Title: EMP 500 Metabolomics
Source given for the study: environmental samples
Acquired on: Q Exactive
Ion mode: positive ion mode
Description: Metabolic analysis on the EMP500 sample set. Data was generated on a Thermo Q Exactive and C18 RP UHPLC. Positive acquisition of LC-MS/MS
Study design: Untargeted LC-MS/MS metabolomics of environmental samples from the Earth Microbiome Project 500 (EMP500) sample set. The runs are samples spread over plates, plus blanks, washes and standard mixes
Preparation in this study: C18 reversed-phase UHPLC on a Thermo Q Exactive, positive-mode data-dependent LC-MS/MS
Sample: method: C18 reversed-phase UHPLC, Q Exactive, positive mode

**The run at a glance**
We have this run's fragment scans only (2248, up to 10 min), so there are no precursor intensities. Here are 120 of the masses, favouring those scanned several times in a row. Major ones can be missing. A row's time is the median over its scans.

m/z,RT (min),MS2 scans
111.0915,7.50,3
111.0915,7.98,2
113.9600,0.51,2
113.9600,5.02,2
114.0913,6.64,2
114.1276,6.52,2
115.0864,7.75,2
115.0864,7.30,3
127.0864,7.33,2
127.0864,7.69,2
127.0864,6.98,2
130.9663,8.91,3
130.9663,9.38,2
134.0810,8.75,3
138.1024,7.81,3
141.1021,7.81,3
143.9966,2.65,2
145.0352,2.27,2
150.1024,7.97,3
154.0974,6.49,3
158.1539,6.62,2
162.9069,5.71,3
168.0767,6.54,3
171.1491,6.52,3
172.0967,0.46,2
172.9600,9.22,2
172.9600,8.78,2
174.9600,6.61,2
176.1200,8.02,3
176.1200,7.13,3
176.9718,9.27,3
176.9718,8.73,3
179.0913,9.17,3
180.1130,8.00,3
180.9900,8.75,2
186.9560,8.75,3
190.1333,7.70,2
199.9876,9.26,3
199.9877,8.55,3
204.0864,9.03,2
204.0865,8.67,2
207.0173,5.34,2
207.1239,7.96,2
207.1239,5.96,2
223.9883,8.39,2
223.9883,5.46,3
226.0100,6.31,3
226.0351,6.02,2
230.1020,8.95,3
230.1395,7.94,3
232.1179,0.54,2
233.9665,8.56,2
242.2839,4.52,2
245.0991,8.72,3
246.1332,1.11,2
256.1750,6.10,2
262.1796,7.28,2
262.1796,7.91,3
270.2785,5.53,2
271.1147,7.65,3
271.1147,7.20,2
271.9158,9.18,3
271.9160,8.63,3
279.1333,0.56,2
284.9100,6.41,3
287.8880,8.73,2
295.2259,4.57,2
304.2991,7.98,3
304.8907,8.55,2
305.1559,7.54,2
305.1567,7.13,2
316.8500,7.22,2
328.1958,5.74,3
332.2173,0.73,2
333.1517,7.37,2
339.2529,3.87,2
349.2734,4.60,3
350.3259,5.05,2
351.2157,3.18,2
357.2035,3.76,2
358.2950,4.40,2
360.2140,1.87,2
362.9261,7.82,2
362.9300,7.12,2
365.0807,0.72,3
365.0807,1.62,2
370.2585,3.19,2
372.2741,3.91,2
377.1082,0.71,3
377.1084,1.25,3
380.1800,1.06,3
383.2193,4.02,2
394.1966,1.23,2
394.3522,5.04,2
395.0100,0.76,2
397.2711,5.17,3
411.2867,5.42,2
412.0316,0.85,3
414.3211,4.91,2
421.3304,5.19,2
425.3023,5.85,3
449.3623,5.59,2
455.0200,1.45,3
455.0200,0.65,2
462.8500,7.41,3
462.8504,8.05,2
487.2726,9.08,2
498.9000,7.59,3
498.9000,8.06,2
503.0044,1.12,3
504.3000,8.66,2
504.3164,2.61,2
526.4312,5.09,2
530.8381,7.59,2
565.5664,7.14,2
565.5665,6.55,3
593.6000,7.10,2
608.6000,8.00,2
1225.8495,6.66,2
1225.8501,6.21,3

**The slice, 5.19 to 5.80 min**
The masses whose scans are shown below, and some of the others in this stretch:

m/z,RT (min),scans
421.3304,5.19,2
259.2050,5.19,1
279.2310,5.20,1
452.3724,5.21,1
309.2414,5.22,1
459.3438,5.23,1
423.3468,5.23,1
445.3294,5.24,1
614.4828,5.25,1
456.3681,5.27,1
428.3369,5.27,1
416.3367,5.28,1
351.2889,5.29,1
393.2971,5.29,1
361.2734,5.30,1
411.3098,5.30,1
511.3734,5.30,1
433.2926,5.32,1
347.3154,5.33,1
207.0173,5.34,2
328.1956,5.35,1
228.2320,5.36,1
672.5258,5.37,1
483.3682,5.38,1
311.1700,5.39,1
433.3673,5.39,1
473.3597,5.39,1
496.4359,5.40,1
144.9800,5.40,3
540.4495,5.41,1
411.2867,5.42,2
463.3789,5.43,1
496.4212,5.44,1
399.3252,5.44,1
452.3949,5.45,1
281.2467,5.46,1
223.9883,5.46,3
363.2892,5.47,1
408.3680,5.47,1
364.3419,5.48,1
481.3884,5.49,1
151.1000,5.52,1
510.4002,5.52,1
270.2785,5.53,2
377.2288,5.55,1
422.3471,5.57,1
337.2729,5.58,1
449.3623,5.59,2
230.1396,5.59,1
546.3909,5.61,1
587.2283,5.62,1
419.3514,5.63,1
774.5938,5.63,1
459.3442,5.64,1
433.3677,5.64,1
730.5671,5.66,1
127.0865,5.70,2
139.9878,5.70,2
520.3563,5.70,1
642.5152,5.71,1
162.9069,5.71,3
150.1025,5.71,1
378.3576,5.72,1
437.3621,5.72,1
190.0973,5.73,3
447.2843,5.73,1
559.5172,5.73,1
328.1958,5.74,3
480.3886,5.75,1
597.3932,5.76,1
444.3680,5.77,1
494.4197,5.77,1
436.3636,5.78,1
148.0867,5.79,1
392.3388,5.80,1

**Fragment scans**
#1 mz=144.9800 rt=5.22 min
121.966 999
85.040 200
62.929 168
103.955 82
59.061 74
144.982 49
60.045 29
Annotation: Reads as inorganic or metal-containing ion. This scan alone may not settle the call. Confidence 0.76.

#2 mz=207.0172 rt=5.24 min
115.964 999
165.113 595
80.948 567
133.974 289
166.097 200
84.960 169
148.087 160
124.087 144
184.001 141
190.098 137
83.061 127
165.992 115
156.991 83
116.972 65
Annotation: Low-mass fragments fit 83.061 C4H7N2+. Formula: undetermined. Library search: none.

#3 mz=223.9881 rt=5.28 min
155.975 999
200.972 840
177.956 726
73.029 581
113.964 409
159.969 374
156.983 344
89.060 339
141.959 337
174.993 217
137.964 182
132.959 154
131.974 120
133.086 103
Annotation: Reads as inorganic or metal-containing ion. Confidence 0.80.

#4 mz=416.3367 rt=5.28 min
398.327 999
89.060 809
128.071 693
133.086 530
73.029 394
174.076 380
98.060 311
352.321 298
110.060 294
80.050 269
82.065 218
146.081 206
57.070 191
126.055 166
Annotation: Composition C23H46NO5+; not identified further. Confidence 0.98.
Peaks:
- m/z 57.070 C4H9+
- m/z 73.029 C3H5O2+
- m/z 80.050 C5H6N+
- m/z 82.065 C5H8N+
- m/z 98.060 C5H8NO+
- m/z 110.060 C6H8NO+
- m/z 126.055 C6H8NO2+
- m/z 128.071 C6H10NO2+
- m/z 146.081 C6H12NO3+
- m/z 174.076 C7H12NO4+
- m/z 352.321 C22H42NO2+ (CH2O2 + H2O lost)
- m/z 398.327 C23H44NO4+ (H2O lost)

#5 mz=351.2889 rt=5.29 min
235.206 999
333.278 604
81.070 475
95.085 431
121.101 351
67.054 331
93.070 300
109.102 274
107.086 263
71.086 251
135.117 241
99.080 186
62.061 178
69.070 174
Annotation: Composition C22H39O3+; not identified further. Confidence 1.00.
Peaks:
- m/z 67.054 C5H7+
- m/z 69.070 C5H9+
- m/z 71.086 C5H11+
- m/z 81.070 C6H9+
- m/z 93.070 C7H9+
- m/z 95.085 C7H11+
- m/z 99.080 C6H11O+
- m/z 107.086 C8H11+
- m/z 109.102 C8H13+
- m/z 121.101 C9H13+
- m/z 135.117 C10H15+
- m/z 235.206 C16H27O+ (C6H12O2 lost)
- m/z 333.278 C22H37O2+ (H2O lost)

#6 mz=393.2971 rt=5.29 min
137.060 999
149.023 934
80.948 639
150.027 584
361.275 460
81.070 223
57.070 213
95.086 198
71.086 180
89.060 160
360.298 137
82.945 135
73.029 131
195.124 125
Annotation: Likely formula C24H40O4 ([M+H]+, ion C24H41O4+). Confidence 0.81.
Chance of each structure for C24H40O4 [M+H]+:
- (4-hydroxy-3-methoxyphenyl)methyl hexadecanoate, CCCCCCCCCCCCCCCC(=O)OCc1ccc(O)c(OC)c1 (0.14)
- CCCCCCCCCCCCCCCc1cc(OC)cc(O)c1C(=O)OC (in silico) (0.04)
- 2-(3,4-dihydroxyphenyl)ethyl hexadecanoate, CCCCCCCCCCCCCCCC(=O)OCCc1ccc(O)c(O)c1 (0.04)
- not listed (0.78)
Peaks:
- m/z 57.070 C4H9+
- m/z 71.086 C5H11+
- m/z 73.029 C3H5O2+
- m/z 81.070 C6H9+
- m/z 95.086 C7H11+
- m/z 137.060 C8H9O2+
- m/z 149.023 C8H5O3+
- m/z 361.275 C23H37O3+ (CH4O lost)

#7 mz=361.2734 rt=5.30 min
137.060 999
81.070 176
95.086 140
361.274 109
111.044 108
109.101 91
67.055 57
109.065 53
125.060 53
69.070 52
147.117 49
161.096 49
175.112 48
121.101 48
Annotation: Composition C23H37O3+; not identified further. Confidence 0.99.
Peaks:
- m/z 67.055 C5H7+
- m/z 69.070 C5H9+
- m/z 81.070 C6H9+
- m/z 95.086 C7H11+
- m/z 109.065 C7H9O+
- m/z 109.101 C8H13+
- m/z 111.044 C6H7O2+
- m/z 121.101 C9H13+
- m/z 125.060 C7H9O2+
- m/z 137.060 C8H9O2+
- m/z 147.117 C11H15+
- m/z 161.096 C11H13O+
- m/z 175.112 C12H15O+ (C11H22O2 lost)
- m/z 361.274 C23H37O3+ (precursor)

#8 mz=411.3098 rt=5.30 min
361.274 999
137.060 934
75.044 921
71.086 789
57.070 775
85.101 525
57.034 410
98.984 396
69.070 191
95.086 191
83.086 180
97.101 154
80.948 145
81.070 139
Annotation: Likely formula C24H42O5 ([M+H]+, ion C24H43O5+). Confidence 0.85.
Peaks:
- m/z 57.034 C3H5O+
- m/z 57.070 C4H9+
- m/z 69.070 C5H9+
- m/z 71.086 C5H11+
- m/z 75.044 C3H7O2+
- m/z 81.070 C6H9+
- m/z 83.086 C6H11+
- m/z 85.101 C6H13+
- m/z 95.086 C7H11+
- m/z 97.101 C7H13+
- m/z 137.060 C8H9O2+
- m/z 361.274 C23H37O3+

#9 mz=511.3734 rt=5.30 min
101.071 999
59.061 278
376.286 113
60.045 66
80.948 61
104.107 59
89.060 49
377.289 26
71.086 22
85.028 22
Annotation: Low-mass fragments fit 104.107 C5H14NO+, 101.071 C4H9N2O+, 60.045 C2H6NO+, 59.061 C2H7N2+. Candidate ion formulas, none certain: C28H51N2O6+ 0.42. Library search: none.

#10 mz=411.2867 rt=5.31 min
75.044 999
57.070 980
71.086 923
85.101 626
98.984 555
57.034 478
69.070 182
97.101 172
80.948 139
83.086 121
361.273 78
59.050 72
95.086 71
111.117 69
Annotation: Probably LPA O-17:0, C20H43O6P, as [M+H]+. Confidence 0.83.
Peaks:
- m/z 57.034 C3H5O+
- m/z 57.070 C4H9+
- m/z 59.050 C3H7O+
- m/z 69.070 C5H9+
- m/z 71.086 C5H11+
- m/z 75.044 C3H7O2+
- m/z 83.086 C6H11+
- m/z 85.101 C6H13+
- m/z 95.086 C7H11+
- m/z 97.101 C7H13+
- m/z 98.984 H4O4P+
- m/z 111.117 C8H15+

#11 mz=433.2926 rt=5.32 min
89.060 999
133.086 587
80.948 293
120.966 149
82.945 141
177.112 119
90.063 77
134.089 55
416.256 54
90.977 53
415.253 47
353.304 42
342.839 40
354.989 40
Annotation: Appears at about the same time as scan 8, and together they fit one molecule, C24H42O5, as [M+H]+ there and [M+Na]+ here. So this ion is probably C24H42NaO5+.

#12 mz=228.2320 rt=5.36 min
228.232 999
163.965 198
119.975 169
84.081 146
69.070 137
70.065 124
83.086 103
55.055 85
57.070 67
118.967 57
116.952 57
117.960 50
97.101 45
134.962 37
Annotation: Likely formula C14H29NO ([M+H]+, ion C14H30NO+). Confidence 0.89.
Peaks:
- m/z 55.055 C4H7+ (C10H23NO lost)
- m/z 57.070 C4H9+ (C10H21NO lost)
- m/z 69.070 C5H9+ (C9H21NO lost)
- m/z 70.065 C4H8N+ (C10H22O lost)
- m/z 83.086 C6H11+ (C8H19NO lost)
- m/z 84.081 C5H10N+ (C9H20O lost)
- m/z 97.101 C7H13+ (C7H17NO lost)
- m/z 228.232 C14H30NO+ (precursor)

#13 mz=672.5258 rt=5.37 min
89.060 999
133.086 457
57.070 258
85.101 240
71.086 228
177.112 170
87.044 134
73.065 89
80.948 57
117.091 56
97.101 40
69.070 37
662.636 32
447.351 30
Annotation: [M+NH4]+ of C34H70O11; a weak lead is CCCCCCCCCCCCCCOCCOCCOCCOCCOCCOCCOCCOCCOCCOCCO or something close to it. Confidence 0.60.
Peaks:
- m/z 57.070 C4H9+
- m/z 71.086 C5H11+
- m/z 73.065 C4H9O+
- m/z 85.101 C6H13+
- m/z 87.044 C4H7O2+
- m/z 89.060 C4H9O2+
- m/z 97.101 C7H13+
- m/z 117.091 C6H13O2+
- m/z 133.086 C6H13O3+
- m/z 177.112 C8H17O4+

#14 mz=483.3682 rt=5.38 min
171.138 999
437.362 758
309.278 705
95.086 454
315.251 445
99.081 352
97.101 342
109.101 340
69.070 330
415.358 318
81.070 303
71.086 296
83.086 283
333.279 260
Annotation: Likely formula C28H50O6 ([M+H]+, ion C28H51O6+). Confidence 0.78.
Peaks:
- m/z 69.070 C5H9+
- m/z 71.086 C5H11+
- m/z 81.070 C6H9+
- m/z 83.086 C6H11+
- m/z 95.086 C7H11+
- m/z 97.101 C7H13+
- m/z 99.081 C6H11O+
- m/z 109.101 C8H13+
- m/z 171.138 C10H19O2+
- m/z 309.278 C20H37O2+ (C8H14O4 lost)
- m/z 315.251 C18H35O4+ (C10H16O2 lost)
- m/z 333.279 C22H37O2+ (C6H14O4 lost)
- m/z 437.362 C27H49O4+ (CH2O2 lost)

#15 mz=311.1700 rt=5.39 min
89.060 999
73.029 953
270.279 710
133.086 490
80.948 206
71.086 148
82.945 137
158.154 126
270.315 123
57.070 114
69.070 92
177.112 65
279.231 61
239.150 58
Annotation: Likely formula C13H26O8 ([M+H]+, ion C13H27O8+). Confidence 0.75.
Chance of each structure for C13H26O8 [M+H]+:
- O=COCCOCCOCCOCCOCCOCCO (0.48)
- O=C(O)CCOCCOCCOCCOCCOCCO (0.04)
- not listed (0.48)
Peaks:
- m/z 57.070 C4H9+
- m/z 69.070 C5H9+
- m/z 71.086 C5H11+
- m/z 73.029 C3H5O2+
- m/z 89.060 C4H9O2+
- m/z 133.086 C6H13O3+ (C7H14O5 lost)
- m/z 177.112 C8H17O4+ (C5H10O4 lost)
- m/z 239.150 C10H23O6+ (C3H4O2 lost)

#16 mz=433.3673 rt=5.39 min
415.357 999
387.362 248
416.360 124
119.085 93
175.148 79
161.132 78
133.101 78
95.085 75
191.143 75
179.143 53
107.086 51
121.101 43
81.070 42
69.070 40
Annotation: Composition C28H49O3+; not identified further. Confidence 0.98.
Peaks:
- m/z 69.070 C5H9+
- m/z 81.070 C6H9+
- m/z 95.085 C7H11+
- m/z 107.086 C8H11+
- m/z 119.085 C9H11+
- m/z 121.101 C9H13+
- m/z 133.101 C10H13+
- m/z 161.132 C12H17+
- m/z 175.148 C13H19+
- m/z 179.143 C12H19O+
- m/z 191.143 C13H19O+
- m/z 387.362 C27H47O+ (CH2O2 lost)
- m/z 415.357 C28H47O2+ (H2O lost)

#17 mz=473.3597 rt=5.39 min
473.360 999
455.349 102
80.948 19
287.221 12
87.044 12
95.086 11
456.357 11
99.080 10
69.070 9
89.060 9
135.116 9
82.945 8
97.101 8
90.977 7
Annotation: Mass differences fit H2O to 455.349. Candidate ion formulas, none certain: C30H49O4+ 0.73; C25H49N2O6+ 0.13; C28H50NaO4+ 0.12. Assuming C30H49O4+: fragment formulas: 455.349 C30H47O3+, 287.221 C16H31O4+, 135.116 C10H15+, 99.080 C6H11O+, 97.101 C7H13+, 95.086 C7H11+, 87.044 C4H7O2+, 69.070 C5H9+. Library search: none.

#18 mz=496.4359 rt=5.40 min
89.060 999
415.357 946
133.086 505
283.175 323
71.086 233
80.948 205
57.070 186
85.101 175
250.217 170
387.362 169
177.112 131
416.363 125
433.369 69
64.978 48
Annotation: Best ion formula, uncertain: C30H58NO4+. Confidence 0.79.
Peaks:
- m/z 57.070 C4H9+
- m/z 71.086 C5H11+
- m/z 85.101 C6H13+
- m/z 250.217 C16H28NO+
- m/z 387.362 C27H47O+
- m/z 415.357 C28H47O2+
- m/z 433.369 C28H49O3+

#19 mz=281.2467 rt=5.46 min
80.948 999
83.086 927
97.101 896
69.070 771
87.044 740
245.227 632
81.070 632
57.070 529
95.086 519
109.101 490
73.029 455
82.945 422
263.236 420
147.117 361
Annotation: Composition C18H33O2+; not identified further. Confidence 1.00.
Peaks:
- m/z 57.070 C4H9+
- m/z 69.070 C5H9+
- m/z 73.029 C3H5O2+
- m/z 81.070 C6H9+
- m/z 83.086 C6H11+ (C12H22O2 lost)
- m/z 87.044 C4H7O2+ (C14H26 lost)
- m/z 95.086 C7H11+ (C11H22O2 lost)
- m/z 97.101 C7H13+ (C11H20O2 lost)
- m/z 109.101 C8H13+ (C10H20O2 lost)
- m/z 147.117 C11H15+
- m/z 245.227 C18H29+ (2 H2O lost)
- m/z 263.236 C18H31O+ (H2O lost)

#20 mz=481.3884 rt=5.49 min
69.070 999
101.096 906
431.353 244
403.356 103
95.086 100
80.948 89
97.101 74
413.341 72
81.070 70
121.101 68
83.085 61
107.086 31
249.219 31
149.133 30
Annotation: Best ion formula, uncertain: C29H53O5+. Confidence 0.51.
Peaks:
- m/z 69.070 C5H9+
- m/z 81.070 C6H9+
- m/z 83.085 C6H11+
- m/z 95.086 C7H11+
- m/z 97.101 C7H13+
- m/z 101.096 C6H13O+
- m/z 121.101 C9H13+
- m/z 403.356 C27H47O2+ (C2H6O3 lost)
- m/z 413.341 C28H45O2+
- m/z 431.353 C28H47O3+

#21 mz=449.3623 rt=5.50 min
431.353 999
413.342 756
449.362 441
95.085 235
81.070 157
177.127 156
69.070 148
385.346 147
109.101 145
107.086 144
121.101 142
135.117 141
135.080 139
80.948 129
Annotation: Likely formula C28H48O4 ([M+H]+, ion C28H49O4+). This scan alone may not settle the call. Confidence 0.78.
Chance of each structure for C28H48O4 [M+H]+:
- CC(C)C(C)CCC(C)C1CCC2C3C(CCC12C)C1(C)CCC(O)CC1(O)C3C(=O)O (0.05)
- CC(C)C(C)CCC(C)C1CCC2C(CC(=O)O)C(C3(C)CCC(O)CC3=O)CCC12C (0.04)
- CC(C)C(C)CCC(C)C1CCC2C3CC(=O)OC4(O)CC(O)CCC4(C)C3CCC12C (in silico) (0.03)
- not listed (0.88)
Peaks:
- m/z 69.070 C5H9+
- m/z 81.070 C6H9+
- m/z 95.085 C7H11+
- m/z 107.086 C8H11+
- m/z 109.101 C8H13+
- m/z 121.101 C9H13+
- m/z 135.080 C9H11O+
- m/z 135.117 C10H15+
- m/z 177.127 C12H17O+
- m/z 385.346 C27H45O+ (CH2O2 + H2O lost)
- m/z 413.342 C28H45O2+ (2 H2O lost)
- m/z 431.353 C28H47O3+ (H2O lost)
- m/z 449.362 C28H49O4+ (precursor)

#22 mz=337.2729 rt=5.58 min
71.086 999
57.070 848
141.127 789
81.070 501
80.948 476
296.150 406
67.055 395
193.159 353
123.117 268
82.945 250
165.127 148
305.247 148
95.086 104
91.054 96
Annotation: Composition C21H37O3+; not identified further. Confidence 1.00.
Peaks:
- m/z 57.070 C4H9+
- m/z 67.055 C5H7+
- m/z 71.086 C5H11+
- m/z 81.070 C6H9+
- m/z 91.054 C7H7+
- m/z 95.086 C7H11+
- m/z 123.117 C9H15+
- m/z 141.127 C9H17O+ (C12H20O2 lost)
- m/z 165.127 C11H17O+ (C10H20O2 lost)
- m/z 193.159 C13H21O+ (C8H16O2 lost)
- m/z 305.247 C20H33O2+ (CH4O lost)

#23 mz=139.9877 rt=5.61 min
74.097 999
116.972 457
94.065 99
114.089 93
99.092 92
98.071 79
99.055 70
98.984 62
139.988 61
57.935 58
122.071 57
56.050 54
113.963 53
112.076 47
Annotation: Formula: undetermined. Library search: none.

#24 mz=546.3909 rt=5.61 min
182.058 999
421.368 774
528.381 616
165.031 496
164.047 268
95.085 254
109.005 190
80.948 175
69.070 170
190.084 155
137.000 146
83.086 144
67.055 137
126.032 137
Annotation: Likely formula C29H56NO6P ([M+H]+, ion C29H57NO6P+). Confidence 0.77.
Peaks:
- m/z 67.055 C5H7+
- m/z 69.070 C5H9+
- m/z 83.086 C6H11+
- m/z 95.085 C7H11+
- m/z 109.005 C2H6O3P+
- m/z 126.032 C2H9NO3P+
- m/z 137.000 C3H6O4P+
- m/z 164.047 C5H11NO3P+
- m/z 165.031 C5H10O4P+
- m/z 182.058 C5H13NO4P+
- m/z 421.368 C27H49O3+ (C2H8NO3P lost)
- m/z 528.381 C29H55NO5P+ (H2O lost)

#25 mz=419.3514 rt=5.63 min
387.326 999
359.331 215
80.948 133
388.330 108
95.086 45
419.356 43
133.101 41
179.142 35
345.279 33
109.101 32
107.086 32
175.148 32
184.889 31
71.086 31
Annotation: Likely formula C27H46O3 ([M+H]+, ion C27H47O3+). Confidence 0.84.
Chance of each structure for C27H46O3 [M+H]+:
- COC(=O)CCC1(C)C(=O)CCC2C1CCC1(C)C(C(C)CCCC(C)C)CCC21 (0.10)
- CCCCCc1oc(C=CCCCCCCCCCCCCC(=O)OC)c(C)c1C (in silico) (0.07)
- COC(=O)C1C(C2(C)CCCCC2=O)CCC2(C)C(C(C)CCCC(C)C)CCC12 (0.04)
- not listed (0.79)
Peaks:
- m/z 95.086 C7H11+
- m/z 133.101 C10H13+
- m/z 359.331 C25H43O+ (C2H4O2 lost)
- m/z 387.326 C26H43O2+ (CH4O lost)
- m/z 419.356 C27H47O3+ (precursor)

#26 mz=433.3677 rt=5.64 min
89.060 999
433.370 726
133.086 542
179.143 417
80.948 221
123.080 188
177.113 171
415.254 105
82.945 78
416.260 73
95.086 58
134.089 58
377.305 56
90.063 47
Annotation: Best ion formula, uncertain: C28H49O3+. Confidence 0.81.
Peaks:
- m/z 95.086 C7H11+
- m/z 123.080 C8H11O+
- m/z 179.143 C12H19O+
- m/z 377.305 C24H41O3+ (C4H8 lost)
- m/z 433.370 C28H49O3+ (precursor)

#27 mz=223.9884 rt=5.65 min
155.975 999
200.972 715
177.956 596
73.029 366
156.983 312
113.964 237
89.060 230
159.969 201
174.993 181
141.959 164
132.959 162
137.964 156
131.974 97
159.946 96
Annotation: Reads as inorganic or metal-containing ion. Confidence 0.80.

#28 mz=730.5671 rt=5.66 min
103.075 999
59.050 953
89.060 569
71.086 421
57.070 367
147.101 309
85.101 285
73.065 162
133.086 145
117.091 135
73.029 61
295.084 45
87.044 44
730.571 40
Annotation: Likely formula C37H76O12 ([M+NH4]+, ion C37H80NO12+). Confidence 0.91. Likely class: Organooxygen compounds.
Chance of each structure for C37H76O12 [M+NH4]+:
- CCCCCCCCCCCCCCOCCOCCOCCOCCOCCOCCOCCOCCOCCOCCOCCOC (in silico) (0.19)
- CCCCCCCCCCCCCCCOCCOCCOCCOCCOCCOCCOCCOCCOCCOCCOCCO (0.05)
- not listed (0.76)
Peaks:
- m/z 57.070 C4H9+
- m/z 59.050 C3H7O+
- m/z 71.086 C5H11+
- m/z 73.029 C3H5O2+
- m/z 73.065 C4H9O+
- m/z 85.101 C6H13+
- m/z 87.044 C4H7O2+
- m/z 89.060 C4H9O2+
- m/z 103.075 C5H11O2+
- m/z 117.091 C6H13O2+
- m/z 133.086 C6H13O3+
- m/z 147.101 C7H15O3+
- m/z 730.571 C37H80NO12+ (precursor)

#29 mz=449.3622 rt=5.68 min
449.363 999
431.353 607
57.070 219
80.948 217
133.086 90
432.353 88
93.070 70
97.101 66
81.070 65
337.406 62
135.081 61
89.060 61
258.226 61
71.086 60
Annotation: Best ion formula, uncertain: C28H49O4+. Confidence 0.90.
Chance of each structure for C28H48O4 [M+H]+:
- 1-(2,3,4-trihydroxyphenyl)docosan-1-one, CCCCCCCCCCCCCCCCCCCCCC(=O)c1ccc(O)c(O)c1O (0.06)
- 2,3,4-triheptyl-5,6-dihydroxybenzoic acid, CCCCCCCc1c(O)c(O)c(C(=O)O)c(CCCCCCC)c1CCCCCCC (0.05)
- not listed (0.89)
Peaks:
- m/z 57.070 C4H9+
- m/z 71.086 C5H11+
- m/z 81.070 C6H9+
- m/z 93.070 C7H9+
- m/z 97.101 C7H13+
- m/z 135.081 C9H11O+
- m/z 431.353 C28H47O3+ (H2O lost)
- m/z 449.363 C28H49O4+ (precursor)

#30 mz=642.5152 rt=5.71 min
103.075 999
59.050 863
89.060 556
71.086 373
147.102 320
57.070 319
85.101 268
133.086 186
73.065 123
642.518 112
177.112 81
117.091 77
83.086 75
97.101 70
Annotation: Likely formula C33H68O10 ([M+NH4]+, ion C33H72NO10+). Confidence 0.94. Likely class: Organooxygen compounds.
Chance of each structure for C33H68O10 [M+NH4]+:
- CCCCCCCCCCCCCCOCCOCCOCCOCCOCCOCCOCCOCCOCCOC (in silico) (0.22)
- not listed (0.78)
Peaks:
- m/z 57.070 C4H9+
- m/z 59.050 C3H7O+
- m/z 71.086 C5H11+
- m/z 73.065 C4H9O+
- m/z 83.086 C6H11+
- m/z 85.101 C6H13+
- m/z 89.060 C4H9O2+
- m/z 97.101 C7H13+
- m/z 103.075 C5H11O2+
- m/z 117.091 C6H13O2+
- m/z 133.086 C6H13O3+
- m/z 147.102 C7H15O3+
- m/z 177.112 C8H17O4+
- m/z 642.518 C33H72NO10+ (precursor)

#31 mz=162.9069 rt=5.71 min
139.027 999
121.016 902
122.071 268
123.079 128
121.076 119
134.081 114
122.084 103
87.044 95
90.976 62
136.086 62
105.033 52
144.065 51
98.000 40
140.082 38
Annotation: Formula: undetermined. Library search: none.

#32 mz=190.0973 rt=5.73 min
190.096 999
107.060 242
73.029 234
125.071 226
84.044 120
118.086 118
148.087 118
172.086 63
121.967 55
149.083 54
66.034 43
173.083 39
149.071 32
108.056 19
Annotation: Mass differences fit H2O to 172.086, C2H2O to 148.087. Low-mass fragments fit 172.086 C10H10N3+, 148.087 C8H10N3+, 107.060 C6H7N2+, 84.044 C4H6NO+, 66.034 C4H4N+. Commonly read as 84.044 (glutamate or glutamine fragment), though other structures fit. Formula: undetermined. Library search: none.

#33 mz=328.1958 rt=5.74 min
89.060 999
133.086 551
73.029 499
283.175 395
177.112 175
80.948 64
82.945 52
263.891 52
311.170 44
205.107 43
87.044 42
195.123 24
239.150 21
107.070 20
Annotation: Likely O=COCCOCCOCCOCCOCCOCCO (C13H26O8, [M+NH4]+). Confidence 0.75.
Chance of each structure for C13H26O8 [M+NH4]+:
- O=COCCOCCOCCOCCOCCOCCO (0.75)
- not listed (0.25)
Peaks:
- m/z 73.029 C3H5O2+
- m/z 87.044 C4H7O2+
- m/z 89.060 C4H9O2+
- m/z 133.086 C6H13O3+ (C7H17NO5 lost)
- m/z 177.112 C8H17O4+ (C5H13NO4 lost)
- m/z 283.175 C12H27O7+ (CH3NO lost)
- m/z 311.170 C13H27O8+ (NH3 lost)

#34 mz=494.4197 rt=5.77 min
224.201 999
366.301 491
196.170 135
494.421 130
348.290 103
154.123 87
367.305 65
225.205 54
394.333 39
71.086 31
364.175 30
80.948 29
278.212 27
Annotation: Best ion formula, uncertain: C30H56NO4+. Confidence 0.79.
Peaks:
- m/z 154.123 C9H16NO+
- m/z 196.170 C12H22NO+
- m/z 224.201 C14H26NO+
- m/z 348.290 C22H38NO2+ (C8H18O2 lost)
- m/z 366.301 C22H40NO3+ (C8H16O lost)
- m/z 494.421 C30H56NO4+ (precursor)

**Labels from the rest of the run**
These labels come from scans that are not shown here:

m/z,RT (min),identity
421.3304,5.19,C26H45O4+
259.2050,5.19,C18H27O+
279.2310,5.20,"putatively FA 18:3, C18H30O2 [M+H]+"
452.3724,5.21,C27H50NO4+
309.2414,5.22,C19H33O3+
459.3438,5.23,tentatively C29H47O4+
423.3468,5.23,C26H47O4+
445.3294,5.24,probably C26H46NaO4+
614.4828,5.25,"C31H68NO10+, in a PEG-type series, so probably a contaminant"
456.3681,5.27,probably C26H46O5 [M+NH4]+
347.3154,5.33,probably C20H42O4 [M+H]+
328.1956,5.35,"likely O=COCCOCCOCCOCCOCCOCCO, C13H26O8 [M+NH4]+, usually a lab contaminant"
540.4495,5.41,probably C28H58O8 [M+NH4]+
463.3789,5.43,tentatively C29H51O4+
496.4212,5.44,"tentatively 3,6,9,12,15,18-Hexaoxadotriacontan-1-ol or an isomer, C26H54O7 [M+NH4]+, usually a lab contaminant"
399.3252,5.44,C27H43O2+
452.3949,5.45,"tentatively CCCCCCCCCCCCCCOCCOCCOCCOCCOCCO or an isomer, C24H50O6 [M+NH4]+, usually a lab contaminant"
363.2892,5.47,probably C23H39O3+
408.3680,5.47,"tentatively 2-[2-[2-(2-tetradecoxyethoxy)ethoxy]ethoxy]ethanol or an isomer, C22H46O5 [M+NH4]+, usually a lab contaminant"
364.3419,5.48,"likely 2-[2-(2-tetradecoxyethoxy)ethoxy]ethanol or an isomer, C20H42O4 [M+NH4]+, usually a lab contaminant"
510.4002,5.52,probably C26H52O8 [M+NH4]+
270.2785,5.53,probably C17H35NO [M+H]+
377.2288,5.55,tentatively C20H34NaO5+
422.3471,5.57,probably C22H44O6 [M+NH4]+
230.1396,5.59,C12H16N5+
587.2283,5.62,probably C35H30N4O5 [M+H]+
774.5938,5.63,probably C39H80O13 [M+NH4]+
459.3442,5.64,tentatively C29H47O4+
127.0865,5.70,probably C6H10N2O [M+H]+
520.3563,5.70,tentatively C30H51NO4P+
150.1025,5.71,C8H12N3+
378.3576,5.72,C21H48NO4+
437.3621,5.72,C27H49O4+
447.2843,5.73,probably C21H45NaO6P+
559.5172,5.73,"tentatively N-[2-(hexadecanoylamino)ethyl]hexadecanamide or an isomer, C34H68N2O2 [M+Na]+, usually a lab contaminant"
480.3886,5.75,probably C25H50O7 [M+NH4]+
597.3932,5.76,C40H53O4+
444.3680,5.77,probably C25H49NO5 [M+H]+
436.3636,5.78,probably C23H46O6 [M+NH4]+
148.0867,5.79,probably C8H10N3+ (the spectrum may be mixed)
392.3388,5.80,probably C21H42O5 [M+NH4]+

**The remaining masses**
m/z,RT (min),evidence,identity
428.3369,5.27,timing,probably [M+NH4]+ of the molecule that gives 411.3098 (C24H42O5)
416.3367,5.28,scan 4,C23H46NO5+
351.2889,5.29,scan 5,C22H39O3+
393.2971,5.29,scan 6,probably C24H40O4 [M+H]+
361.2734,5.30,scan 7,C23H37O3+
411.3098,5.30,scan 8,probably C24H42O5 [M+H]+
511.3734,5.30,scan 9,unassigned
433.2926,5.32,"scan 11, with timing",probably [M+Na]+ of the molecule that gives 411.3098 (C24H42O5)
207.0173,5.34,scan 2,unassigned
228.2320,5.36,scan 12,probably C14H29NO [M+H]+
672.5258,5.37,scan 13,"tentatively CCCCCCCCCCCCCCOCCOCCOCCOCCOCCOCCOCCOCCOCCOCCO or an isomer, C34H70O11 [M+NH4]+, usually a lab contaminant"
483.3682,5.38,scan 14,probably C28H50O6 [M+H]+
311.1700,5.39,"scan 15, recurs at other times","probably C13H26O8 [M+H]+ (perhaps background, or a peak's tail)"
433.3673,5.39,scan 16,C28H49O3+
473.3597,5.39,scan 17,unassigned
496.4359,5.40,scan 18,tentatively C30H58NO4+
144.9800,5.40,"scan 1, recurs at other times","probably an inorganic or metal-containing ion (perhaps background, or a peak's tail)"
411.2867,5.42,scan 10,"likely LPA O-17:0, C20H43O6P [M+H]+"
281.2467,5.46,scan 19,C18H33O2+
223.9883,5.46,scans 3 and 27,probably an inorganic or metal-containing ion
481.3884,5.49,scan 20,tentatively C29H53O5+
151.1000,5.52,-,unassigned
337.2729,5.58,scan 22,C21H37O3+
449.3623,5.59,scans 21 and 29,probably C28H48O4 [M+H]+
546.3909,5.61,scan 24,probably C29H56NO6P [M+H]+
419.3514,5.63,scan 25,probably C27H46O3 [M+H]+
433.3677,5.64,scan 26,tentatively C28H49O3+
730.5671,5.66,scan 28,probably C37H76O12 [M+NH4]+
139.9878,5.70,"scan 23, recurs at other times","unassigned (perhaps background, or a peak's tail)"
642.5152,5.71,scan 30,probably C33H68O10 [M+NH4]+
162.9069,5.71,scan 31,unassigned
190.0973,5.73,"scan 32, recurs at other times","unassigned (perhaps background, or a peak's tail)"
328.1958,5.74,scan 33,"likely O=COCCOCCOCCOCCOCCOCCO, C13H26O8 [M+NH4]+, usually a lab contaminant"
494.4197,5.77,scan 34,tentatively C30H56NO4+

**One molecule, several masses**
- At 5.30 min, 3 masses probably come from one molecule, C24H42O5: 411.3098 [M+H]+, 433.2926 [M+Na]+ and 428.3369 [M+NH4]+.